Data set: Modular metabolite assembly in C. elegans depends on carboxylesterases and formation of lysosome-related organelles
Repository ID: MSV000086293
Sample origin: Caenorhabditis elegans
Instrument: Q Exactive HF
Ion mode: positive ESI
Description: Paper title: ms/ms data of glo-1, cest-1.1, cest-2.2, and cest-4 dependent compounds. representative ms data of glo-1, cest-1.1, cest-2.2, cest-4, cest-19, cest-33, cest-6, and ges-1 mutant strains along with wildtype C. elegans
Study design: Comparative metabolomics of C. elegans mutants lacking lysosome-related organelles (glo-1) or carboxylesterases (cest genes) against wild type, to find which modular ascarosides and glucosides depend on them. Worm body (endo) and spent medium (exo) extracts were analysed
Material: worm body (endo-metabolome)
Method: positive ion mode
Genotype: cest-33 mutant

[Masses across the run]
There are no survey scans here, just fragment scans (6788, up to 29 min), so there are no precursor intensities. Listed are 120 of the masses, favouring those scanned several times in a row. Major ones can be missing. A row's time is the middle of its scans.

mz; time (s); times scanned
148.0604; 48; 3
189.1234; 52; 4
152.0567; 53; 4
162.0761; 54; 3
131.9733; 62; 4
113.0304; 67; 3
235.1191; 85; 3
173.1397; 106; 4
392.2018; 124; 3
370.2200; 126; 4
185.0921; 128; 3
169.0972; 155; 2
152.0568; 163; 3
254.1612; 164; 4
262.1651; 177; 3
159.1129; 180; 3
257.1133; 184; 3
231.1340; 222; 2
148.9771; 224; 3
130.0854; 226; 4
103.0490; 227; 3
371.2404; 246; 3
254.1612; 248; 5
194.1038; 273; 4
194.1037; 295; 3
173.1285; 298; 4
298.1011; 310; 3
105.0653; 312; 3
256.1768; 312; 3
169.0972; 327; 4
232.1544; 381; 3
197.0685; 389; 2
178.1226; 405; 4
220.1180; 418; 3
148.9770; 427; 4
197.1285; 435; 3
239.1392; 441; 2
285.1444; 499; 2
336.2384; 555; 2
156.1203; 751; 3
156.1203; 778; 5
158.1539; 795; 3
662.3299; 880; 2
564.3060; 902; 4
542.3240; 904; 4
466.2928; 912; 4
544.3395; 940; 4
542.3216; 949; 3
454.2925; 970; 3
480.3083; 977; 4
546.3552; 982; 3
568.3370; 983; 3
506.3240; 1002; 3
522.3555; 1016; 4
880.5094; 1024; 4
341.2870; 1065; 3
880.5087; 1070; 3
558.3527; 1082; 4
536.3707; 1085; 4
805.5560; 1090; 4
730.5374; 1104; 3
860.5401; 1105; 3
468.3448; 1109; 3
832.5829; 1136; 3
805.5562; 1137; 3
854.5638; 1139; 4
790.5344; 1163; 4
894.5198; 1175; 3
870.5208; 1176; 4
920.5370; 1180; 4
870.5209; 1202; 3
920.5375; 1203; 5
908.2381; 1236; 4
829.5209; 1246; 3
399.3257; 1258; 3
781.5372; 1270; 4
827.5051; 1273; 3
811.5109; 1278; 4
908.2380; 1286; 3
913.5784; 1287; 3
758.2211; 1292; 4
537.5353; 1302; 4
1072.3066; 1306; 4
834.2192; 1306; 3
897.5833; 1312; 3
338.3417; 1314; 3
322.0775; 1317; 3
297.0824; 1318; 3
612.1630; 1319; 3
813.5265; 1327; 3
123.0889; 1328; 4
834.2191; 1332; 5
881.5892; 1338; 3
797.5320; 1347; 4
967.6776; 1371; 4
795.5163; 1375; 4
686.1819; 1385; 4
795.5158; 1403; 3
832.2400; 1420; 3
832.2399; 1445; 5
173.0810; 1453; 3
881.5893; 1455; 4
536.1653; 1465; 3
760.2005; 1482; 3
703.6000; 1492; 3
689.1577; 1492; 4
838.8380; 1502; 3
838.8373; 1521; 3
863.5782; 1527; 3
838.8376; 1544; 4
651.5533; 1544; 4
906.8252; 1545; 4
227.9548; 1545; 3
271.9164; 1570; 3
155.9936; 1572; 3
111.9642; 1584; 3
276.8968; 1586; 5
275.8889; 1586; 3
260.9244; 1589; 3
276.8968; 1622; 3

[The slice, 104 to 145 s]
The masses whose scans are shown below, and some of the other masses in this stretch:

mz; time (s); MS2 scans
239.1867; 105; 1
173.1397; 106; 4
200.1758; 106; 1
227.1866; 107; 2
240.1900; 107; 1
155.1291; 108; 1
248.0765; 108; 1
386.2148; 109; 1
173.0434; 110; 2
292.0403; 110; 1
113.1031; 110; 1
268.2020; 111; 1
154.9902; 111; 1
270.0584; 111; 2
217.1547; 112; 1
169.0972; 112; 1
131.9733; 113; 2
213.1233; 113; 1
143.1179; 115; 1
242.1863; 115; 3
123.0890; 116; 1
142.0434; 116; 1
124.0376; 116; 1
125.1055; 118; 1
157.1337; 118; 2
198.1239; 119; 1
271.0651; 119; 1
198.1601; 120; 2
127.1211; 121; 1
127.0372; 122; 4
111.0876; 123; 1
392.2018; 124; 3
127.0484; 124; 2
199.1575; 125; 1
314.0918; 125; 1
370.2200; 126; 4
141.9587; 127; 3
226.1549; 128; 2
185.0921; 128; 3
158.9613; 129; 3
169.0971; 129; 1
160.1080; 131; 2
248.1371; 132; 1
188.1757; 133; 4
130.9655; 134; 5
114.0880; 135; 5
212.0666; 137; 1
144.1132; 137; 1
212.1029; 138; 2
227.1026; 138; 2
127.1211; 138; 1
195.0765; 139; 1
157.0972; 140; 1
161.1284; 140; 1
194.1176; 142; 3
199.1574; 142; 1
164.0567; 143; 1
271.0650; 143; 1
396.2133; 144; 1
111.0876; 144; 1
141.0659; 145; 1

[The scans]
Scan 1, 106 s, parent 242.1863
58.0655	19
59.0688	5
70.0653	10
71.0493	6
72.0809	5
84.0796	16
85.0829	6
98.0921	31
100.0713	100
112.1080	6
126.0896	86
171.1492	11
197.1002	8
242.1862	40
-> Best ion formula, uncertain: C12H24N3O2+. This spectrum alone may not be enough to confirm it.

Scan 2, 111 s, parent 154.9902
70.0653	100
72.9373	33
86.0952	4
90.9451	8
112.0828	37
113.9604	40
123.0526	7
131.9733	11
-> Probably not a sample metabolite as such: iron adduct ion, FeC4H7N2O+.

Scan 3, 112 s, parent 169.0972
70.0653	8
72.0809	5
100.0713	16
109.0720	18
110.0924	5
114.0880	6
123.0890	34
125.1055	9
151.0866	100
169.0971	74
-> Ion formula C8H13N2O2+; adduct and structure open. This scan alone may not settle the call.

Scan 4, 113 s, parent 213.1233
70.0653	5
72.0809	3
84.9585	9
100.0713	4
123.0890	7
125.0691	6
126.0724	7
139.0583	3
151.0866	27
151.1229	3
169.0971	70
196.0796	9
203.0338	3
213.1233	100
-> Best ion formula, uncertain: C10H17N2O3+. This spectrum alone may not be enough to confirm it.

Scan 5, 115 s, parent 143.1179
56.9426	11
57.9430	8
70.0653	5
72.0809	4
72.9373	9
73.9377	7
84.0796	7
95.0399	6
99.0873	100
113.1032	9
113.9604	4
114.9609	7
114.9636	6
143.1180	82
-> Best ion formula, uncertain: C7H15N2O+.

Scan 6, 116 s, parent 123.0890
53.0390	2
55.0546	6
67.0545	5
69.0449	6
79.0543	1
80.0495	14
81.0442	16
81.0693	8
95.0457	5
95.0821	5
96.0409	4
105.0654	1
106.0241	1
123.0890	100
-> No confident formula. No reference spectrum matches.

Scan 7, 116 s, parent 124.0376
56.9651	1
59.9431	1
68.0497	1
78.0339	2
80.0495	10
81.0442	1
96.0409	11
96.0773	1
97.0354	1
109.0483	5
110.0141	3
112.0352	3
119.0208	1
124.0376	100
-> Mass differences fit CO to 96.0409. No confident formula. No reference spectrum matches.

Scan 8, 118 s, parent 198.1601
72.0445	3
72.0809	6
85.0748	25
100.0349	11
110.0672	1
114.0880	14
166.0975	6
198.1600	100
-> Best ion formula, uncertain: C10H20N3O+. Another ion of the same compound would help confirm this.
Peak assignments: m/z 72.0445 C3H6NO+; m/z 72.0809 C4H10N+; m/z 85.0748 C4H9N2+; m/z 198.1600 C10H20N3O+ (precursor)

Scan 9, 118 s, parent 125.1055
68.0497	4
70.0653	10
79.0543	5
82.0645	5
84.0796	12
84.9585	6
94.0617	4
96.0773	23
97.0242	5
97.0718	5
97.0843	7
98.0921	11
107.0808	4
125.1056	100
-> Mass differences fit CH5N to 94.0617. By mass alone: 82.0645 C5H8N+. No confident formula. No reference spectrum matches.

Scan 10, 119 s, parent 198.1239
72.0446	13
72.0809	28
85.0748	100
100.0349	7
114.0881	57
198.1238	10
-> Best ion formula, uncertain: C9H16N3O2+. Another ion of the same compound would help confirm this.
Peak assignments: m/z 72.0446 C3H6NO+; m/z 72.0809 C4H10N+; m/z 85.0748 C4H9N2+; m/z 198.1238 C9H16N3O2+ (precursor)

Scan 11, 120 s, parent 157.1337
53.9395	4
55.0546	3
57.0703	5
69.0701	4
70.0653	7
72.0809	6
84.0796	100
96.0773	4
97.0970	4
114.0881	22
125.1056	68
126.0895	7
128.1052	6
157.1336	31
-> C8H17N2O+; most likely C8H16N2O as [M+H]+. No structure assigned.
Peak assignments: m/z 57.0703 C4H9+; m/z 69.0701 C5H9+ (C3H8N2O lost); m/z 70.0653 C4H8N+ (C4H9NO lost); m/z 72.0809 C4H10N+ (C4H7NO lost); m/z 84.0796 C5H10N+ (C3H7NO lost); m/z 125.1056 C7H13N2+ (CH4O lost); m/z 126.0895 C7H12NO+ (CH5N lost); m/z 128.1052 C7H14NO+ (CH3N lost); m/z 157.1336 C8H17N2O+ (precursor)

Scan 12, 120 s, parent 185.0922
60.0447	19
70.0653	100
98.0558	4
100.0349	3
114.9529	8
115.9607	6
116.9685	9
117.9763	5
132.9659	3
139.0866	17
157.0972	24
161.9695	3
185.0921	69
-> Tentatively O=C1NC(CO)C(=O)N2CCCC12 or a related isomer (C8H12N2O3, [M+H]+).
Peak assignments: m/z 60.0447 C2H6NO+; m/z 70.0653 C4H8N+; m/z 139.0866 C7H11N2O+ (CH2O2 lost); m/z 185.0921 C8H13N2O3+ (precursor)

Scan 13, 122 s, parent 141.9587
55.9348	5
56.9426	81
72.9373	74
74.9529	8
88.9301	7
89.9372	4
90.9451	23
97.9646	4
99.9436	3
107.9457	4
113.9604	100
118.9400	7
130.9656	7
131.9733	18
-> Likely inorganic or metal-containing ion.

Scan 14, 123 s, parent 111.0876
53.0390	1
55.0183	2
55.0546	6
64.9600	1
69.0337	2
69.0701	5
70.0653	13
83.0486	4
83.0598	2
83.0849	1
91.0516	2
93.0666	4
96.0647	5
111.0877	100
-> No confident formula. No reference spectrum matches.

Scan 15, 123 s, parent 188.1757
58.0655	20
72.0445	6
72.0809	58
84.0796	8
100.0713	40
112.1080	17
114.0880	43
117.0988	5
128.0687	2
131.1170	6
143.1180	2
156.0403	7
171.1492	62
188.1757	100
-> Best ion formula, uncertain: C9H22N3O+. This spectrum alone may not be enough to confirm it.

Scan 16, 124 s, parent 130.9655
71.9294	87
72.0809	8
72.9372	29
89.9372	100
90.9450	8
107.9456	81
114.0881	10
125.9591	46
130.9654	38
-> Likely inorganic or metal-containing ion.

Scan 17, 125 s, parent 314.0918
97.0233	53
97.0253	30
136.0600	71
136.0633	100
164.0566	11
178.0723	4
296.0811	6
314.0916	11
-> Tentatively 5'-Deoxy-5'-(methylsulfinyl)adenosine, C[S+]([O-])CC1OC(n2cnc3c(N)ncnc32)C(O)C1O (C11H15N5O4S, [M+H]+). This scan alone may not settle the call.
Peak assignments: m/z 164.0566 C8H8N2O2+•; m/z 314.0916 C11H16N5O4S+ (precursor)
Possible structures for C11H15N5O4S [M+H]+ (probability): 0.67 5'-Deoxy-5'-(methylsulfinyl)adenosine, C[S+]([O-])CC1OC(n2cnc3c(N)ncnc32)C(O)C1O; 0.33 none of these

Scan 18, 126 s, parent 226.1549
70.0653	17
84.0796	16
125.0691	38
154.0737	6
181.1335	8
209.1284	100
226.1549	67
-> Ion formula C11H20N3O2+; adduct and structure open. This scan alone may not settle the call.

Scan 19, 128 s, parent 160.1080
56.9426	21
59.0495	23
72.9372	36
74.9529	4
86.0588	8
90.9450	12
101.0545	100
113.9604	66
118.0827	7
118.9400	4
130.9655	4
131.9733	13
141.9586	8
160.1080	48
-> Best ion formula, uncertain: C6H14N3O2+. This spectrum alone may not be enough to confirm it. Some main peaks are unassigned, so the spectrum may be mixed.

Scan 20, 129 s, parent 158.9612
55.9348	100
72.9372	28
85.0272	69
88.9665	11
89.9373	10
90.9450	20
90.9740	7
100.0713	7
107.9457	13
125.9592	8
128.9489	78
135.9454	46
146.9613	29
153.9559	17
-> Likely inorganic or metal-containing ion.

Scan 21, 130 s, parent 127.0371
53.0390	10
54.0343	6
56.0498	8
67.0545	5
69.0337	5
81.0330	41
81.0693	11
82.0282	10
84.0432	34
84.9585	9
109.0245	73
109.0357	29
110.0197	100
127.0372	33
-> By mass alone: 82.0282 C4H4NO+, 81.0330 C5H5O+. No confident formula. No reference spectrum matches.

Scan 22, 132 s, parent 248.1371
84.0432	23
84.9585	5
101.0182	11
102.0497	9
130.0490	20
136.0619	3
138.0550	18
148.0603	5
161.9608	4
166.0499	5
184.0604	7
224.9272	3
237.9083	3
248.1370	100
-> No confident formula. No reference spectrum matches.

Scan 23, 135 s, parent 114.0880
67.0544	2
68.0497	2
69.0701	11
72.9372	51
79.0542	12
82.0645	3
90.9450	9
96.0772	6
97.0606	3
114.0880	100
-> Mass differences fit H2O to 96.0772. No confident formula. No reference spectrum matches.

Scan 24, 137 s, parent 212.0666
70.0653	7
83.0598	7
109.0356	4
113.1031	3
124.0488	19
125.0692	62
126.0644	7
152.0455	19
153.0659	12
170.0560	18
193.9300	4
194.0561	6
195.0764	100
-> Best ion formula, uncertain: C8H10N3O4+.

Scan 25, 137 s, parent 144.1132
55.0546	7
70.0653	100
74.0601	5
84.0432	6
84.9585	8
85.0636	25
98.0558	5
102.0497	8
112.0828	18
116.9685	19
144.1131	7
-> Best ion formula, uncertain: C6H14N3O+. Another ion of the same compound would help confirm this.
Peak assignments: m/z 55.0546 C4H7+ (C2H7N3O lost); m/z 70.0653 C4H8N+ (C2H6N2O lost); m/z 74.0601 C3H8NO+ (C3H6N2 lost); m/z 84.0432 C4H6NO+ (C2H8N2 lost); m/z 85.0636 C5H9O+ (CH5N3 lost); m/z 144.1131 C6H14N3O+ (precursor)

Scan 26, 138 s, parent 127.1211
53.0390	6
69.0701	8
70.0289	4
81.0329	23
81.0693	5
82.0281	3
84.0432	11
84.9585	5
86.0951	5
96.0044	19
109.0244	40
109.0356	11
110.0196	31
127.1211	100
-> By mass alone: 81.0693 C6H9+. No confident formula. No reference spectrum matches.

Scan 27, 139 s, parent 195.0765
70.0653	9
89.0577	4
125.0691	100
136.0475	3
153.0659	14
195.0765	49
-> Ion formula C9H11N2O3+; adduct and structure open. Another ion of the same compound would help confirm this.
Peak assignments: m/z 70.0653 C4H8N+; m/z 125.0691 C6H9N2O+ (C3H2O2 lost); m/z 195.0765 C9H11N2O3+ (precursor)

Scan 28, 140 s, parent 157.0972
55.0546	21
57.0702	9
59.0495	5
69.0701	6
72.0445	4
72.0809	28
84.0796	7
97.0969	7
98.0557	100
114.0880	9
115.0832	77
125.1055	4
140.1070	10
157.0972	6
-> Best ion formula, uncertain: C7H13N2O2+. Possibly formed in the source. Some main peaks are unassigned, so the spectrum may be mixed.

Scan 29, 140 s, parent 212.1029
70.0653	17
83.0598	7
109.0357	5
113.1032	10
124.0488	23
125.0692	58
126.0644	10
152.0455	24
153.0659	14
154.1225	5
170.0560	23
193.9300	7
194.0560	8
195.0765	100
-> Best ion formula, uncertain: C9H14N3O3+.

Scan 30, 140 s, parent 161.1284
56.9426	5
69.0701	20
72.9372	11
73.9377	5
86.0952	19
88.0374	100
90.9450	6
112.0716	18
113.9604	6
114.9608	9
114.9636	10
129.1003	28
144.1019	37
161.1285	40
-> Best ion formula, uncertain: C7H17N2O2+. Another ion of the same compound would help confirm this. Some main peaks are unassigned, so the spectrum may be mixed.

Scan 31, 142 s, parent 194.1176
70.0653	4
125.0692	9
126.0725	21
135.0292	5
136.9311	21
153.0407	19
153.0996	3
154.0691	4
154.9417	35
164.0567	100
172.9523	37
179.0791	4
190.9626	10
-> Best ion formula, uncertain: C11H16NO2+. Some main peaks are unassigned, so the spectrum may be mixed.

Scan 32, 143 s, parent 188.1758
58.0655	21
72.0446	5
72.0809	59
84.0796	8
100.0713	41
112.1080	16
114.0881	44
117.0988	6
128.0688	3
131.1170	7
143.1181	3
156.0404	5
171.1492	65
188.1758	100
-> Ion formula C9H22N3O+; adduct and structure open. This scan alone may not settle the call.

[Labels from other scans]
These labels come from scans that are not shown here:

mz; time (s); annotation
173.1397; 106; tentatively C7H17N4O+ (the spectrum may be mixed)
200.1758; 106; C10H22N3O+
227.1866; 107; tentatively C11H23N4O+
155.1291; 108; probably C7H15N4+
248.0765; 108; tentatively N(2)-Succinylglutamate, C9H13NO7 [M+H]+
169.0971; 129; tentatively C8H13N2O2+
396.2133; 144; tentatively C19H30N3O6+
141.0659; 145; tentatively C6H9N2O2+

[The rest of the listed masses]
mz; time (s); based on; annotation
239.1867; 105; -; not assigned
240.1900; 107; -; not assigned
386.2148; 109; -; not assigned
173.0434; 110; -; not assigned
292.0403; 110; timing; probably [M+2Na-H]+ of the molecule that gives 248.0765 (tentatively N(2)-Succinylglutamate)
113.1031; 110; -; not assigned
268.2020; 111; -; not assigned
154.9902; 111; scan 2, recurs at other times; probably an iron adduct ion (perhaps background, or a peak's tail)
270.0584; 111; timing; probably [M+Na]+ of the molecule that gives 248.0765 (tentatively N(2)-Succinylglutamate)
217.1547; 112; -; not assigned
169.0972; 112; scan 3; probably C8H13N2O2+
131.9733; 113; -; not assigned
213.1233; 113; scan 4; tentatively C10H17N2O3+
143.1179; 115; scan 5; tentatively C7H15N2O+
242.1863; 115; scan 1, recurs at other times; tentatively C12H24N3O2+ (perhaps background, or a peak's tail)
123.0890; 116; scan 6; not assigned
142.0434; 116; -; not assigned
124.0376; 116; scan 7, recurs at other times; not assigned (perhaps background, or a peak's tail)
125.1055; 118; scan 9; not assigned
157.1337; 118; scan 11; probably C8H16N2O [M+H]+
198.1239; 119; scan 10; tentatively C9H16N3O2+
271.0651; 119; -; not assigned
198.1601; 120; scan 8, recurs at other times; tentatively C10H20N3O+ (perhaps background, or a peak's tail)
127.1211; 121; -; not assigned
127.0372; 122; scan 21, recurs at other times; not assigned (perhaps background, or a peak's tail)
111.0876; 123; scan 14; not assigned
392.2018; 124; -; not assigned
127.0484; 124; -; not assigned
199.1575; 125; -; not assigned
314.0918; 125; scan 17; tentatively 5'-Deoxy-5'-(methylsulfinyl)adenosine, C11H15N5O4S [M+H]+
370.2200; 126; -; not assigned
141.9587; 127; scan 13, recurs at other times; probably an inorganic or metal-containing ion (perhaps background, or a peak's tail)
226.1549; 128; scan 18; probably C11H20N3O2+
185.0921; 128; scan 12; tentatively O=C1NC(CO)C(=O)N2CCCC12 or an isomer, C8H12N2O3 [M+H]+
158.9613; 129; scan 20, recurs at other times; probably an inorganic or metal-containing ion (perhaps background, or a peak's tail)
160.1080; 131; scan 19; tentatively C6H14N3O2+ (the spectrum may be mixed)
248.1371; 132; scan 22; not assigned
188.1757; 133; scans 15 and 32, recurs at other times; tentatively C9H22N3O+ (perhaps background, or a peak's tail)
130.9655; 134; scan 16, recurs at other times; probably an inorganic or metal-containing ion (perhaps background, or a peak's tail)
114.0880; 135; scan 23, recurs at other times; not assigned (perhaps background, or a peak's tail)
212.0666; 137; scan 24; tentatively C8H10N3O4+
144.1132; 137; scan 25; tentatively C6H14N3O+
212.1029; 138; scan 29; tentatively C9H14N3O3+
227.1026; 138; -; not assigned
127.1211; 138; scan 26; not assigned
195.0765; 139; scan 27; probably C9H11N2O3+
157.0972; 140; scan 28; tentatively C7H13N2O2+ (the spectrum may be mixed)
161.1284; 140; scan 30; tentatively C7H17N2O2+ (the spectrum may be mixed)
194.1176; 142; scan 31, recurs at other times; tentatively C11H16NO2+ (the spectrum may be mixed) (perhaps background, or a peak's tail)
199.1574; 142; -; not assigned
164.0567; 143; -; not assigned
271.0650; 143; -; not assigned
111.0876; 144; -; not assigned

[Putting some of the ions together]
- At 108 s, 3 masses probably come from one molecule, tentatively N(2)-Succinylglutamate (C9H13NO7): 248.0765 [M+H]+, 270.0584 [M+Na]+ and 292.0403 [M+2Na-H]+.